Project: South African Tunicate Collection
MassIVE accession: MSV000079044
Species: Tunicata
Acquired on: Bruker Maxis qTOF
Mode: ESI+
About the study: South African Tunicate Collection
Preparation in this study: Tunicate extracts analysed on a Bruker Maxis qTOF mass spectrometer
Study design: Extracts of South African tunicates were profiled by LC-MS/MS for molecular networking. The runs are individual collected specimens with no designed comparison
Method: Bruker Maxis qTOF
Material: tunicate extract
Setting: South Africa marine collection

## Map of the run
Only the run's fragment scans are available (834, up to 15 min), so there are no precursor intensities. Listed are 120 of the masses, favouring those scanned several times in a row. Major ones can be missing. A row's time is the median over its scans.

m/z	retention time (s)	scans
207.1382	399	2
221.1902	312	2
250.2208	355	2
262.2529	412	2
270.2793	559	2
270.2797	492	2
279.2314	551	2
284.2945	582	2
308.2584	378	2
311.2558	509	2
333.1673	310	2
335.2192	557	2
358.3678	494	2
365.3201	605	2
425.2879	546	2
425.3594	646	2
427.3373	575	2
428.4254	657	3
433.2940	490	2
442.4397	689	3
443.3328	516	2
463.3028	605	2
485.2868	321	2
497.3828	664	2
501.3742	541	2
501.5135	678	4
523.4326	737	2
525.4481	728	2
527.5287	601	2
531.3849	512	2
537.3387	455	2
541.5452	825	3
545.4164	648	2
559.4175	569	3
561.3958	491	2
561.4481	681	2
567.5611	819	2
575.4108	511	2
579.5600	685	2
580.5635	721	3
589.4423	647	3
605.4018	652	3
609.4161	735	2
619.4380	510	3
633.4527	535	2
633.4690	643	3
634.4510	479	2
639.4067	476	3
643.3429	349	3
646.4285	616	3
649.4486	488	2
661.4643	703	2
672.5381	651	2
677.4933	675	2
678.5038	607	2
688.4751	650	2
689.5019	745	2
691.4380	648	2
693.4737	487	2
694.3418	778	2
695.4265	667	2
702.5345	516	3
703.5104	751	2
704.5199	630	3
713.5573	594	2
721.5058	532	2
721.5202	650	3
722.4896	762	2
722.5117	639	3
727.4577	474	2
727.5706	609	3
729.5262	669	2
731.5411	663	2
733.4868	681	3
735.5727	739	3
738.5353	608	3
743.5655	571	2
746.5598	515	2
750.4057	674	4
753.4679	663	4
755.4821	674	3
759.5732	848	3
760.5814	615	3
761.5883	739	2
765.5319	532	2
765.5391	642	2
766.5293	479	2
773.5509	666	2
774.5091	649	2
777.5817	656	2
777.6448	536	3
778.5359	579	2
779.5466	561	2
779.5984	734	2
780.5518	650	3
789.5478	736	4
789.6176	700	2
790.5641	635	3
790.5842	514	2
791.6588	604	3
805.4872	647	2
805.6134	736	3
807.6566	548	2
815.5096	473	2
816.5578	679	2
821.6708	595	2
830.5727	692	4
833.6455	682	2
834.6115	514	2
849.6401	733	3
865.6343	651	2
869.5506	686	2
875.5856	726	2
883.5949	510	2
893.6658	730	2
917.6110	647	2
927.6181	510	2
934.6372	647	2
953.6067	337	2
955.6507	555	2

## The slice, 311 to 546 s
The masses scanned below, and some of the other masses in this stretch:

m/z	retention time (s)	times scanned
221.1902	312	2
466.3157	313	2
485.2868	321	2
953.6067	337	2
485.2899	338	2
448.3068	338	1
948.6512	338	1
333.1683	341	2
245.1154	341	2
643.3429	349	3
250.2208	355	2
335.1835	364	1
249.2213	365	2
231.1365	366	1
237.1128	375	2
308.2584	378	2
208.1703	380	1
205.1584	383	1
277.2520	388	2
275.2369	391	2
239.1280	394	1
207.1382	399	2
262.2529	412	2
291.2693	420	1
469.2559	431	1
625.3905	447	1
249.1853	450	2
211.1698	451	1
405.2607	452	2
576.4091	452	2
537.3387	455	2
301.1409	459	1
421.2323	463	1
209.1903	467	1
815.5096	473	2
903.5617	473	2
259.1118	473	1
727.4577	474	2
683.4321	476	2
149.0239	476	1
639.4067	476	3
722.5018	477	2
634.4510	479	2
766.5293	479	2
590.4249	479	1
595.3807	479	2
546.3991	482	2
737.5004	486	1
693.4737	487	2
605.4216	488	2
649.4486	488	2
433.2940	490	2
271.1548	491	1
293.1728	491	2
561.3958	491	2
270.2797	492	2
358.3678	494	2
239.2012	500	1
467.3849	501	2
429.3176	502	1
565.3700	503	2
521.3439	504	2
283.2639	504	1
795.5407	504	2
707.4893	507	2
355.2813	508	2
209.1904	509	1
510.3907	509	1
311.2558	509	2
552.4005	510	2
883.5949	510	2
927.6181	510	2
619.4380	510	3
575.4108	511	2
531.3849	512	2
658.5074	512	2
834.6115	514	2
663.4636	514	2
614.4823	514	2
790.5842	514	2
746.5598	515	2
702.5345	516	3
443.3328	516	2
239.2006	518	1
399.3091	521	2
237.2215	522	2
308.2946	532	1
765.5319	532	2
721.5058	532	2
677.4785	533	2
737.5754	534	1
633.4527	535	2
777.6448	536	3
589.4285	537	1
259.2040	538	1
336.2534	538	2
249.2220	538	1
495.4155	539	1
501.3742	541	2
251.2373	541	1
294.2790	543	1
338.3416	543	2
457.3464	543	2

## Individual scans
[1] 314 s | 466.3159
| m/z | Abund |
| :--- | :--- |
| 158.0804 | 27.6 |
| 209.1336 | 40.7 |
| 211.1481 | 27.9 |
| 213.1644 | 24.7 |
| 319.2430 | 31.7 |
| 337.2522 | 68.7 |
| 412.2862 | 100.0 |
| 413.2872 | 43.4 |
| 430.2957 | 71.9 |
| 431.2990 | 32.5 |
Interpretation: C26H43NO6, [M+H]+: glycocholic acid or an isomer (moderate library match). CC(CCC(O)=NCC(=O)O)C1CCC2C3C(O)CC4CC(O)CCC4(C)C3CC(O)C12C. Belongs to Lipids and lipid-like molecules / Steroids and steroid derivatives.
Peak formulas, by exact mass: 430.2957: C26H40NO4+; 412.2862: C26H38NO3+; 337.2522: C24H33O+; 319.2430: C24H31+; 213.1644: C16H21+; 211.1481: C16H19+; 209.1336: C16H17+; 158.0804: C7H12NO3+

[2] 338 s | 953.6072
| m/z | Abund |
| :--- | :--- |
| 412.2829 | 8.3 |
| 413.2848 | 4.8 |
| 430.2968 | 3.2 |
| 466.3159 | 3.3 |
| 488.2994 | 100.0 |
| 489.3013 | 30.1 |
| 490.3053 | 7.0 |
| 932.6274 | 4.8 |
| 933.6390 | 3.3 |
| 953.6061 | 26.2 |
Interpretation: Ion formula C52H86N2NaO12+; adduct and structure open. (p = 1.00)

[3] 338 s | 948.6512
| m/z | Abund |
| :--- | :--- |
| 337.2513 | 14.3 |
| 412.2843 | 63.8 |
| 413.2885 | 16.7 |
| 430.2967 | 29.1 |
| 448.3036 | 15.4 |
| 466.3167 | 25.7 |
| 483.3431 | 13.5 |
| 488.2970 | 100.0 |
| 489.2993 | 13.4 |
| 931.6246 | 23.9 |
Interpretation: Likely glycocholic acid, CC(CCC(=O)NCC(=O)O)C1CCC2C3C(O)CC4CC(O)CCC4(C)C3CC(O)C12C or a close isomer (C26H43NO6, [2M+NH4]+). (p = 0.84). Class: Steroids and steroid derivatives. This ion alone may not settle the call.
Peak formulas, by exact mass: 931.6246: C52H87N2O12+; 483.3431: C26H47N2O6+; 430.2967: C26H40NO4+

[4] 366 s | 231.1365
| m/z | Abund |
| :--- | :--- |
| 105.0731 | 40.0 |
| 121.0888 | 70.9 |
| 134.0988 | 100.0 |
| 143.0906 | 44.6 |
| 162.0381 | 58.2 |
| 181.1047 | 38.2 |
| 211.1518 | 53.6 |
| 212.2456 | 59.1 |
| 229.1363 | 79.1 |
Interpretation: Ion formula probably C13H20NaO2+. This ion alone may not settle the call. Some main peaks are unassigned, so the spectrum may be mixed.

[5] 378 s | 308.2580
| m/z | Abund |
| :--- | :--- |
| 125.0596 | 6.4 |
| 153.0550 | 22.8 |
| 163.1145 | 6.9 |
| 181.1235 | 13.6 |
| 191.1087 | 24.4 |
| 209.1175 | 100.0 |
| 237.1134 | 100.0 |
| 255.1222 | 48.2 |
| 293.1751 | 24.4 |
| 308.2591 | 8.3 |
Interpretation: Ion formula probably C19H34NO2+. This ion alone may not settle the call. Some main peaks are unassigned, so the spectrum may be mixed.

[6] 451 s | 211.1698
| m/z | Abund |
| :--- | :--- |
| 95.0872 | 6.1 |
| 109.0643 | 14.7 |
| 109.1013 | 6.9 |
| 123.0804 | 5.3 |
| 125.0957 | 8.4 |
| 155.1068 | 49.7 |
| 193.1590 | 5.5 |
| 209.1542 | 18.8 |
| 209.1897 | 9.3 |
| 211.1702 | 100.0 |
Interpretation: Ion formula C13H23O2+; adduct and structure open. (p = 0.91).
Peak formulas, by exact mass: 211.1702: precursor; 193.1590: C13H21O+; 155.1068: C9H15O2+; 125.0957: C8H13O+; 123.0804: C8H11O+; 109.1013: C8H13+; 109.0643: C7H9O+

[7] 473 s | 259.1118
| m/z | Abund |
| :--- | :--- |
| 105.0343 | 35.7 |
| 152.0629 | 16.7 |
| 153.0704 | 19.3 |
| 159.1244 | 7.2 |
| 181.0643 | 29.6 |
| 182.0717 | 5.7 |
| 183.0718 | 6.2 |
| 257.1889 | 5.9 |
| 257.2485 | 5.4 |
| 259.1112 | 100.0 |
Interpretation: Likely formula C19H14O ([M+H]+, ion C19H15O+). (p = 0.92). Class: Benzene and substituted derivatives.
Peak formulas, by exact mass: 259.1112: precursor; 181.0643: C13H9O+; 153.0704: C12H9+; 105.0343: C7H5O+
Ranked candidates for C19H14O [M+H]+: 0.42 O=C(c1ccccc1)c1ccc(-c2ccccc2)cc1; 0.03 O=C(c1ccccc1)c1ccc2c3c(cccc13)CC2; 0.55 none of these

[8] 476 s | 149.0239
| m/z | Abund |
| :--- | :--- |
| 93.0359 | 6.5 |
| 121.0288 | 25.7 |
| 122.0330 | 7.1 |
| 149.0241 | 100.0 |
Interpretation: Ion formula C8H5O3+; adduct and structure open. (p = 1.00).
Peak formulas, by exact mass: 149.0241: precursor; 121.0288: C7H5O2+

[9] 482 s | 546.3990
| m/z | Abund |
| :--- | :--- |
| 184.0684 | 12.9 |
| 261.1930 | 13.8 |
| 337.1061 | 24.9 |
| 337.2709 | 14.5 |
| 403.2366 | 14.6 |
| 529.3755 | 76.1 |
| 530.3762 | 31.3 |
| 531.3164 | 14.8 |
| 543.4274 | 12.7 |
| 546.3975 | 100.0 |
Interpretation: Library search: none. No formula scored well. Precursor loses NH3 to 529.3755.

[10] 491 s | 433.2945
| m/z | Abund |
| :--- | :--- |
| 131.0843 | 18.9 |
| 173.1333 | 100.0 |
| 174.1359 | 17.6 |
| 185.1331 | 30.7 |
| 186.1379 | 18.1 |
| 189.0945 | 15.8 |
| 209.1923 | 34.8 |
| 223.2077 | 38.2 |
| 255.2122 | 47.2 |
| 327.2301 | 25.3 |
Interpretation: Ion formula C26H41O5+; adduct and structure open. (p = 0.95).
Peak formulas, by exact mass: 327.2301: C22H31O2+; 255.2122: C19H27+; 223.2077: C15H27O+; 185.1331: C14H17+; 173.1333: C13H17+
Ranked candidates: 0.14 CCC(C)(C)C(=O)OC1CC(C)C=C2C=CC(C)C(CCC(O)CC(O)CC(=O)OC)C21 as [M+H-H2O]+; 0.04 CCC(C)(C)C(=O)OC1CC(C)C=C2C=CC(C)C(CCC3CC(O)C(C)C(=O)O3)C21 as [M+H]+; 0.82 none of these

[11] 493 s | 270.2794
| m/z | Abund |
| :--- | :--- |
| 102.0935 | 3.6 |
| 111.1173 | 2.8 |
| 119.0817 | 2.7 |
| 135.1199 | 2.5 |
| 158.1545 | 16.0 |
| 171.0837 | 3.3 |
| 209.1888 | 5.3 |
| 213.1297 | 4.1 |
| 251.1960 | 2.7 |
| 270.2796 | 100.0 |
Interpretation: Ion formula C17H36NO+; adduct and structure open.

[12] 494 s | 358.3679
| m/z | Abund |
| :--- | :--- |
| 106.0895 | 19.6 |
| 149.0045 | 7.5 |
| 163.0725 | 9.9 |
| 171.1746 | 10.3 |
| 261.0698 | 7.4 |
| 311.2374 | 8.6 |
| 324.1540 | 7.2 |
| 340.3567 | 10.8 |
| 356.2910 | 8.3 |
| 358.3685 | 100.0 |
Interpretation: Ion formula C22H48NO2+; adduct and structure open.

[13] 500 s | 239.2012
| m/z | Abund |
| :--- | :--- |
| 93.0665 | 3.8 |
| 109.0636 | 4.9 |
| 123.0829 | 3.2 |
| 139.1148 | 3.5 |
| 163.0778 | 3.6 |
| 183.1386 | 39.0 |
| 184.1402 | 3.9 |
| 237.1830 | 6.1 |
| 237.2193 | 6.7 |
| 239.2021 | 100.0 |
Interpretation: Ion formula C15H27O2+; adduct and structure open. A better scan would help confirm this. (p = 0.97).
Peak formulas, by exact mass: 239.2021: precursor; 183.1386: C11H19O2+

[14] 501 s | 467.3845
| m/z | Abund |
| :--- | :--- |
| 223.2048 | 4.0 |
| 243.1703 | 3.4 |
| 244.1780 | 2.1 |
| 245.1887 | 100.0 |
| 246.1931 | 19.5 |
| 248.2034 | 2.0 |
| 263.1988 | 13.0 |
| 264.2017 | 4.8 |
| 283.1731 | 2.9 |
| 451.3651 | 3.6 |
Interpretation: Ion formula probably C30H52NaO2+. (p = 0.85).
Peak formulas, by exact mass: 263.1988: C15H28NaO2+

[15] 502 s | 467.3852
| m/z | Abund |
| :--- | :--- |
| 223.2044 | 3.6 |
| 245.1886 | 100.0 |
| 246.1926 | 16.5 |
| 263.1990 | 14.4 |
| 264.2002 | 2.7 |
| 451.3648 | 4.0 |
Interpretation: Ion formula probably C30H52NaO2+. (p = 0.85)

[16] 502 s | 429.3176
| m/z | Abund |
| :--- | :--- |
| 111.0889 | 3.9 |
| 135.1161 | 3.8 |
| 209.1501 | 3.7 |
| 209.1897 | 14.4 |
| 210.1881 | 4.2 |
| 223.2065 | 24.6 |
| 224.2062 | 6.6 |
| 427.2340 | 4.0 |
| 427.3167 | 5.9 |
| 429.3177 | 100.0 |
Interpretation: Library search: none. No formula scored well.

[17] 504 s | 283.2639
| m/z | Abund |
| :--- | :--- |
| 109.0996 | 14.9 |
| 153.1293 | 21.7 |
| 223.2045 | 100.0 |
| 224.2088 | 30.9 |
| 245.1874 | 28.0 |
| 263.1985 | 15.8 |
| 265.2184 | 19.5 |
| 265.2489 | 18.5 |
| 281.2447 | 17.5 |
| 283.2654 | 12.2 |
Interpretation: Ion formula probably C18H35O2+. Some main peaks are unassigned, so the spectrum may be mixed.

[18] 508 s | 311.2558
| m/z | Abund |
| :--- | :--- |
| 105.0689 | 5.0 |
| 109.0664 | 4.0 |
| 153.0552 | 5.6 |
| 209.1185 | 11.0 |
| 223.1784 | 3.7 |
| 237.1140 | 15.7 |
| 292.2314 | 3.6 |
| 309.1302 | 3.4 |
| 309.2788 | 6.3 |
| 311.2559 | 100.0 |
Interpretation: Ion formula probably C19H35O3+. The call may need more than this one scan.

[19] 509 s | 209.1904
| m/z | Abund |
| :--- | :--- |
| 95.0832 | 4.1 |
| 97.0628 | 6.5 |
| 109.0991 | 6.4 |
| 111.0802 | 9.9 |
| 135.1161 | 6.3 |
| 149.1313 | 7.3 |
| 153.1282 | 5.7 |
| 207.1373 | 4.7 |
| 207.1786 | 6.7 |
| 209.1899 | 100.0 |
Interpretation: Ion formula C14H25O+; adduct and structure open.

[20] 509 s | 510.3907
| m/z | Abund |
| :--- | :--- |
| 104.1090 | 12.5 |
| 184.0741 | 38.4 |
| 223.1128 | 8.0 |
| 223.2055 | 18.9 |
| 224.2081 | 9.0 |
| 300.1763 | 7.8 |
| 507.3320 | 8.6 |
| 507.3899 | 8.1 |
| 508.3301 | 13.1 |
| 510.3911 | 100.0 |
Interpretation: Likely formula C26H56NO6P ([M+H]+, ion C26H57NO6P+).

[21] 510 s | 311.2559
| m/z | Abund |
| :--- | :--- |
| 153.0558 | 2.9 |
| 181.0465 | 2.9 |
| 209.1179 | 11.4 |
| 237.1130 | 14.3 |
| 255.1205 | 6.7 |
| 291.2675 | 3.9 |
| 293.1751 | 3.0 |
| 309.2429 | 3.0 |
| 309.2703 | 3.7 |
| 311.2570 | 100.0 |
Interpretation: Ion formula probably C19H35O3+. The call may need more than this one scan.

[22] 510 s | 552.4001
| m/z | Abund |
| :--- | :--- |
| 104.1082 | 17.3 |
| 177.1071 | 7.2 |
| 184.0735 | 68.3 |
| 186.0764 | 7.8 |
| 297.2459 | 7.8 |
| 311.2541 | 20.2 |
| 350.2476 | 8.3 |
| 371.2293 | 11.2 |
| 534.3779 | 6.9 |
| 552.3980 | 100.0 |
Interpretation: Level 3: LPC 20:0 | C28H58NO7P | [M+H]+. Branching and the place of the chain on the backbone are not determined.
Peak formulas, by exact mass: 552.3980: precursor; 350.2476: C17H37NO4P+; 104.1082: C5H14NO+

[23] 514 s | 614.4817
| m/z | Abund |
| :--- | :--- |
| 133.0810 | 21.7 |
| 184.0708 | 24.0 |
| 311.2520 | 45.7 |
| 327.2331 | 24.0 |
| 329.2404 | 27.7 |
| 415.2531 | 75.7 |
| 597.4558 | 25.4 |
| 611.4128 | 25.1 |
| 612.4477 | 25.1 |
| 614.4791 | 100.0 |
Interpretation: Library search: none. No formula scored well. Precursor loses NH3 to 597.4558.

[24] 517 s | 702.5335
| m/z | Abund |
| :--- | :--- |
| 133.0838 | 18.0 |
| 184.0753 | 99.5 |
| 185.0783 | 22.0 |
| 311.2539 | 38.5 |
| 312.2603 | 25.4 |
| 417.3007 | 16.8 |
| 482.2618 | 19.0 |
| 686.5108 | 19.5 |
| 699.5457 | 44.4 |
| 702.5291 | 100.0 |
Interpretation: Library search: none. No formula scored well.

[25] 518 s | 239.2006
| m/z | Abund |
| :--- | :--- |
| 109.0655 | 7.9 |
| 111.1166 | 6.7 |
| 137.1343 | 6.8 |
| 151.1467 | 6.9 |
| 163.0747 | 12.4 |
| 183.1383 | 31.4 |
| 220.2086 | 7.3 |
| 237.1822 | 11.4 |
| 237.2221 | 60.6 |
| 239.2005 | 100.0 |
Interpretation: Ion formula C15H27O2+; adduct and structure open.

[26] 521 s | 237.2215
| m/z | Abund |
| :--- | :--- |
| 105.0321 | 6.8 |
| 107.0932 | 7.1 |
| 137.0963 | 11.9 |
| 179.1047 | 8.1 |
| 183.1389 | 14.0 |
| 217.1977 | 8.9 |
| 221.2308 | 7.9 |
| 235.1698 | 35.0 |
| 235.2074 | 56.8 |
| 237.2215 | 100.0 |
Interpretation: Ion formula probably C16H29O+.

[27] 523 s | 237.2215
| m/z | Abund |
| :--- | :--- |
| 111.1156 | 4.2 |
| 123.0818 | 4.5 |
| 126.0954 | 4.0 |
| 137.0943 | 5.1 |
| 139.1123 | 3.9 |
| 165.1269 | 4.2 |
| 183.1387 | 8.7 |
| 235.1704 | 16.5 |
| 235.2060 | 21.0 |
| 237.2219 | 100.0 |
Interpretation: Ion formula C16H29O+; adduct and structure open.

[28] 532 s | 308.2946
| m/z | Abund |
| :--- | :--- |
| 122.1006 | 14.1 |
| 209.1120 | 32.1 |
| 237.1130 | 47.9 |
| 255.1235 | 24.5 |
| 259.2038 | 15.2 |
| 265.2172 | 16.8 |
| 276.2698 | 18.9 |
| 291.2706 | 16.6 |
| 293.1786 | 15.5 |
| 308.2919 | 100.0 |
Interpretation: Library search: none. No formula scored well. Precursor loses CH4O to 276.2698.

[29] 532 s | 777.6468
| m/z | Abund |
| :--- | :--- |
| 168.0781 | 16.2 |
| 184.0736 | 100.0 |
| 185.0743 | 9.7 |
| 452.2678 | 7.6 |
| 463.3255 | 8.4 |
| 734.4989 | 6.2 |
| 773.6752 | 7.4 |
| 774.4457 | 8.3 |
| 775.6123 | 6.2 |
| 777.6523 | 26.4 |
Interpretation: Ion formula probably C43H90N2O7P+. (p = 0.75).
Peak formulas, by exact mass: 777.6523: precursor; 168.0781: C5H15NO3P+

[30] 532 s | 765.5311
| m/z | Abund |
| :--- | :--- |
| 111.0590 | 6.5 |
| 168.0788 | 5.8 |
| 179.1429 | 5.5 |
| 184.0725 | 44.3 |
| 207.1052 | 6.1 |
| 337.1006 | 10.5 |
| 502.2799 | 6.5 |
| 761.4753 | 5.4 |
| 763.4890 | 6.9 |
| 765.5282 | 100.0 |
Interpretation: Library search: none. No formula scored well.

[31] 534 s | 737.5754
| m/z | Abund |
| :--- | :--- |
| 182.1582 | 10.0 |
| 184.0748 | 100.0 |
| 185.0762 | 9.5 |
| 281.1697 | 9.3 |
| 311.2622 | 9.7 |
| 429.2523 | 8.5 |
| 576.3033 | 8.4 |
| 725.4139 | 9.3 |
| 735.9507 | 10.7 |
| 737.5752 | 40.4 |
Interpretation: Ion formula probably C39H82N2O8P+. A better scan would help confirm this. (p = 0.59)

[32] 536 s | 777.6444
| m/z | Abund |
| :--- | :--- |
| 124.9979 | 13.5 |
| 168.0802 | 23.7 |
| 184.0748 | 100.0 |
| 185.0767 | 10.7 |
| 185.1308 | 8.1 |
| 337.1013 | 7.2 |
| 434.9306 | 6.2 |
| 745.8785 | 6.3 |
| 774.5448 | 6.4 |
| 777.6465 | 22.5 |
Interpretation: Tentatively the lipid PC O-35:1 (C43H86NO7P, [M+NH4]+). (p = 0.58).
Peak formulas, by exact mass: 777.6465: precursor; 168.0802: C12H10N+; 124.9979: C4HN2O3+

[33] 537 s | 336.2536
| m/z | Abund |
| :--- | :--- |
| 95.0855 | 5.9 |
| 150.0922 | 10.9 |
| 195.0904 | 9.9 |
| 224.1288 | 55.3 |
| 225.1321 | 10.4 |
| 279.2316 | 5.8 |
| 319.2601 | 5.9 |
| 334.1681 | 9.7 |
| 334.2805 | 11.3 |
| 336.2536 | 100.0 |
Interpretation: Likely formula C20H33NO3 ([M+H]+, ion C20H34NO3+). (p = 0.72).
Peak formulas, by exact mass: 336.2536: precursor; 279.2316: C18H31O2+; 224.1288: C12H18NO3+; 150.0922: C9H12NO+; 95.0855: C7H11+

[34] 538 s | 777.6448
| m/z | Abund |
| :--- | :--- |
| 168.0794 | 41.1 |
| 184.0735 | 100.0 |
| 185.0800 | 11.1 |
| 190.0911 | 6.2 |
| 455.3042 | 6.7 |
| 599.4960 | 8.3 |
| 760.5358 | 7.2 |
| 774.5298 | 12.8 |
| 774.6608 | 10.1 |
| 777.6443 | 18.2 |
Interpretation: Tentatively the lipid PC O-35:1 (C43H86NO7P, [M+NH4]+). (p = 0.54).
Peak formulas, by exact mass: 777.6443: precursor; 185.0800: C9H13O4+; 168.0794: C5H15NO3P+

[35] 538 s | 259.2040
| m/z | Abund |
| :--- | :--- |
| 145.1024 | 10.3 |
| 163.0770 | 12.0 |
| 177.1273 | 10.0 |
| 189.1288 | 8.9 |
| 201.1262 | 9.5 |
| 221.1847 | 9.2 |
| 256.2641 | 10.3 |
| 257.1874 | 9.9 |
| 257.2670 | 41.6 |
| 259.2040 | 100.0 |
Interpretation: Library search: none. No formula scored well.

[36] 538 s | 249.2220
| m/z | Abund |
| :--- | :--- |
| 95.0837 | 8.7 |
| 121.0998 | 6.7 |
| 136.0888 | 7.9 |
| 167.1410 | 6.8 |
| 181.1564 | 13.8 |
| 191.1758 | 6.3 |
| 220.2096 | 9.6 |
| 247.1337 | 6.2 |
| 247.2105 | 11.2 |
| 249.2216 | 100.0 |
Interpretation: Ion formula probably C17H29O+. A better scan would help confirm this.

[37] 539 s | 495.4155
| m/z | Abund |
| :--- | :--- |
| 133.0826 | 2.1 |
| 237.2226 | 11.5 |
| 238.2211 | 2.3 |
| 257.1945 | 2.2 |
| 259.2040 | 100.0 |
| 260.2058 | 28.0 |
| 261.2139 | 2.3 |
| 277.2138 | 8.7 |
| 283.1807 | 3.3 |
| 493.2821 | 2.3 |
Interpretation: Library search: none. Formula candidates: C29H55N2O4+ 0.28.

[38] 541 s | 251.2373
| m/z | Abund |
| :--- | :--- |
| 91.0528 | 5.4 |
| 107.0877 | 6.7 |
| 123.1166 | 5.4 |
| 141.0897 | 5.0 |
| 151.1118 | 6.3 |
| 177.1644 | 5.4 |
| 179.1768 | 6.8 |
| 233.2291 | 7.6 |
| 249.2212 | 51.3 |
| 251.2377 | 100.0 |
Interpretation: Ion formula C17H31O+; adduct and structure open.

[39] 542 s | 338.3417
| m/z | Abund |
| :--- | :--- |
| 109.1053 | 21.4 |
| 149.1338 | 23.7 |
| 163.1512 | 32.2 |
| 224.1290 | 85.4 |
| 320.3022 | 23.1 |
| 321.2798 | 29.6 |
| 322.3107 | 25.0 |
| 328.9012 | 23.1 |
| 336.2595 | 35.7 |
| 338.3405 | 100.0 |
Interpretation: Likely formula C22H43NO ([M+H]+, ion C22H44NO+).

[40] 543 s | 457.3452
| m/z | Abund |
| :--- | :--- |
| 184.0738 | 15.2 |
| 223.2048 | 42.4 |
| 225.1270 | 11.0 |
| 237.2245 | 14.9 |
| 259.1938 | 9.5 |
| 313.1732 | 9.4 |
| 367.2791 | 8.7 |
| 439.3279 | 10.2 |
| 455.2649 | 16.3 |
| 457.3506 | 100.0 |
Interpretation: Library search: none. No formula scored well.

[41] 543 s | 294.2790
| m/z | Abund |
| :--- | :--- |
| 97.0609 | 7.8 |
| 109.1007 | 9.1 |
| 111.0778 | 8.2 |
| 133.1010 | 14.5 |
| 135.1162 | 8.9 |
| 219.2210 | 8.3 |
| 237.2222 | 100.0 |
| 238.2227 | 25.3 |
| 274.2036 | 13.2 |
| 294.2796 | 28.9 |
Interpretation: Ion formula probably C19H36NO+. (p = 0.83).
Peak formulas, by exact mass: 294.2796: precursor; 237.2222: C16H29O+; 135.1162: C10H15+; 133.1010: C10H13+; 109.1007: C8H13+

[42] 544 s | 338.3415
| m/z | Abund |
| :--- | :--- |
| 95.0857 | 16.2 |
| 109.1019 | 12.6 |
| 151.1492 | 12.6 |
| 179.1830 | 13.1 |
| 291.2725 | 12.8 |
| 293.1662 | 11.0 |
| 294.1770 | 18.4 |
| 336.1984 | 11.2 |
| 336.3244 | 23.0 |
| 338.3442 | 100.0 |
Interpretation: Ion formula C22H44NO+; adduct and structure open.

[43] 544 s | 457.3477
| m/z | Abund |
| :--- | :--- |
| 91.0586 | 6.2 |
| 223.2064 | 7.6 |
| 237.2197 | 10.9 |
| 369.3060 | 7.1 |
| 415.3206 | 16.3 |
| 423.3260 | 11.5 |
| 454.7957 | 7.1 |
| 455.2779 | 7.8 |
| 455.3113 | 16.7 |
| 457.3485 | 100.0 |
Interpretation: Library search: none. No formula scored well.

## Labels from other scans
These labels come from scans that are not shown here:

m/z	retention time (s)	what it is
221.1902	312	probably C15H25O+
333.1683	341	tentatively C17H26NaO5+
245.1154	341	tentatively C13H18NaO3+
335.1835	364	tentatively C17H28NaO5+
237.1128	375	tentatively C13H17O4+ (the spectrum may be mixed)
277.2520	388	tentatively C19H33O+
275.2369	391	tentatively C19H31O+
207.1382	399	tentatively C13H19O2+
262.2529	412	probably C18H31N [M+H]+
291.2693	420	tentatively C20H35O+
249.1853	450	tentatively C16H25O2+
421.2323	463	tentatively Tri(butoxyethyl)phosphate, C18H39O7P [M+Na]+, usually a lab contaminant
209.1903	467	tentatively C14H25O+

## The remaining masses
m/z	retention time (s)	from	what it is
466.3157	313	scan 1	tentatively glycocholic acid or an isomer, C26H43NO6 [M+H]+
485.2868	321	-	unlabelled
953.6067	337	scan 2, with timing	probably [2M+Na]+ of the molecule that gives 948.6512 (likely glycocholic acid or an isomer)
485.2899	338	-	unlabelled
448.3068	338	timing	probably [M+H-H2O]+ of the molecule that gives 948.6512 (likely glycocholic acid or an isomer)
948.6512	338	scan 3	likely glycocholic acid or an isomer, C26H43NO6 [2M+NH4]+
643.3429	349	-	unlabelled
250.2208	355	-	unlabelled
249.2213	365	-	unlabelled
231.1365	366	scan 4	tentatively C13H20NaO2+ (the spectrum may be mixed)
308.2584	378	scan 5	tentatively C19H34NO2+ (the spectrum may be mixed)
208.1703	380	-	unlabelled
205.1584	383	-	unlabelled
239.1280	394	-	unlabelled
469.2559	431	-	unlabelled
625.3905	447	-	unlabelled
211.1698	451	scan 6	C13H23O2+
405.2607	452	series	probably an ethoxylated polymer, in a series 44.026 Da apart in neutral mass
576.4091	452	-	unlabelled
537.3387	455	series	probably an ethoxylated polymer, in a series 44.026 Da apart in neutral mass
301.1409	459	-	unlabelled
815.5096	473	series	probably an ethoxylated polymer, in a series 44.026 Da apart in neutral mass
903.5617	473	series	probably an ethoxylated polymer, in a series 44.026 Da apart in neutral mass
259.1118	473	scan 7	probably C19H14O [M+H]+
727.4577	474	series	probably an ethoxylated polymer, in a series 44.026 Da apart in neutral mass
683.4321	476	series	probably an ethoxylated polymer, in a series 44.026 Da apart in neutral mass
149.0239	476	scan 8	C8H5O3+
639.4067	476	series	probably an ethoxylated polymer, in a series 44.026 Da apart in neutral mass
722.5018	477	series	probably an ethoxylated polymer, in a series 44.026 Da apart in neutral mass
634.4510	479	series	probably an ethoxylated polymer, in a series 44.026 Da apart in neutral mass
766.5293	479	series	probably an ethoxylated polymer, in a series 44.026 Da apart in neutral mass
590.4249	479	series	probably an ethoxylated polymer, in a series 44.026 Da apart in neutral mass
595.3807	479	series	probably an ethoxylated polymer, in a series 44.026 Da apart in neutral mass
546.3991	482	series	probably an ethoxylated polymer, in a series 44.026 Da apart in neutral mass
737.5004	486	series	probably an ethoxylated polymer, in a series 44.026 Da apart in neutral mass
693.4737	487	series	probably an ethoxylated polymer, in a series 44.026 Da apart in neutral mass
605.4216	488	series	probably an ethoxylated polymer, in a series 44.026 Da apart in neutral mass
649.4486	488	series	probably an ethoxylated polymer, in a series 44.026 Da apart in neutral mass
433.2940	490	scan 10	C26H41O5+
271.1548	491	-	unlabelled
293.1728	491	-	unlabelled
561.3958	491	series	probably an ethoxylated polymer, in a series 44.026 Da apart in neutral mass
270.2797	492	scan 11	probably C17H36NO+
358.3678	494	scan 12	probably C22H48NO2+
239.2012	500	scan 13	probably C15H27O2+
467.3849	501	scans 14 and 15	tentatively C30H52NaO2+
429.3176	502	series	probably an ethoxylated polymer, in a series 44.026 Da apart in neutral mass
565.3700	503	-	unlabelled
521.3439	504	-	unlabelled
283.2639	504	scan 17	tentatively C18H35O2+ (the spectrum may be mixed)
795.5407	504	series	probably an ethoxylated polymer, in a series 44.026 Da apart in neutral mass
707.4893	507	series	probably an ethoxylated polymer, in a series 44.026 Da apart in neutral mass
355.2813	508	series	probably an ethoxylated polymer, in a series 44.026 Da apart in neutral mass
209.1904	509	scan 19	probably C14H25O+
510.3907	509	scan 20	probably C26H56NO6P [M+H]+
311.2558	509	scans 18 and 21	tentatively C19H35O3+, in a PEG-type series, so probably a contaminant
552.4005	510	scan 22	LPC 20:0, C28H58NO7P [M+H]+
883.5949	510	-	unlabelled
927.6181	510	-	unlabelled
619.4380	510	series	probably an ethoxylated polymer, in a series 44.026 Da apart in neutral mass
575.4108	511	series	probably an ethoxylated polymer, in a series 44.026 Da apart in neutral mass
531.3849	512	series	probably an ethoxylated polymer, in a series 44.026 Da apart in neutral mass
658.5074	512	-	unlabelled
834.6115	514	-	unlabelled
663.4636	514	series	probably an ethoxylated polymer, in a series 44.026 Da apart in neutral mass
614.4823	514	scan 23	unlabelled
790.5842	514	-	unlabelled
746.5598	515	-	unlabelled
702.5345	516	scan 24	unlabelled
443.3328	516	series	probably an ethoxylated polymer, in a series 44.026 Da apart in neutral mass
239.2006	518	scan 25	probably C15H27O2+
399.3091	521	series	probably an ethoxylated polymer, in a series 44.026 Da apart in neutral mass
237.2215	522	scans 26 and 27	tentatively C16H29O+
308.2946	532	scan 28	unlabelled
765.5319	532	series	probably an ethoxylated polymer, in a series 44.026 Da apart in neutral mass
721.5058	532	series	probably an ethoxylated polymer, in a series 44.026 Da apart in neutral mass
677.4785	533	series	probably an ethoxylated polymer, in a series 44.026 Da apart in neutral mass
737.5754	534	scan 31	tentatively C39H82N2O8P+
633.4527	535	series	probably an ethoxylated polymer, in a series 44.026 Da apart in neutral mass
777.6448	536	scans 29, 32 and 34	tentatively PC O-35:1, C43H86NO7P [M+NH4]+
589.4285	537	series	probably an ethoxylated polymer, in a series 44.026 Da apart in neutral mass
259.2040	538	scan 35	unlabelled
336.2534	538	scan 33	probably C20H33NO3 [M+H]+
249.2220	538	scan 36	tentatively C17H29O+
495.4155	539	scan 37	unlabelled
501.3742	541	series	probably an ethoxylated polymer, in a series 44.026 Da apart in neutral mass
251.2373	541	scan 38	probably C17H31O+
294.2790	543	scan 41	tentatively C19H36NO+
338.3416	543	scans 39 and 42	probably C22H43NO [M+H]+
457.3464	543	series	probably an ethoxylated polymer, in a series 44.026 Da apart in neutral mass

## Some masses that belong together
- At 338 s, 3 masses probably come from one molecule, likely glycocholic acid or an isomer (C26H43NO6): 948.6512 [2M+NH4]+, 448.3068 [M+H-H2O]+ and 953.6067 [2M+Na]+.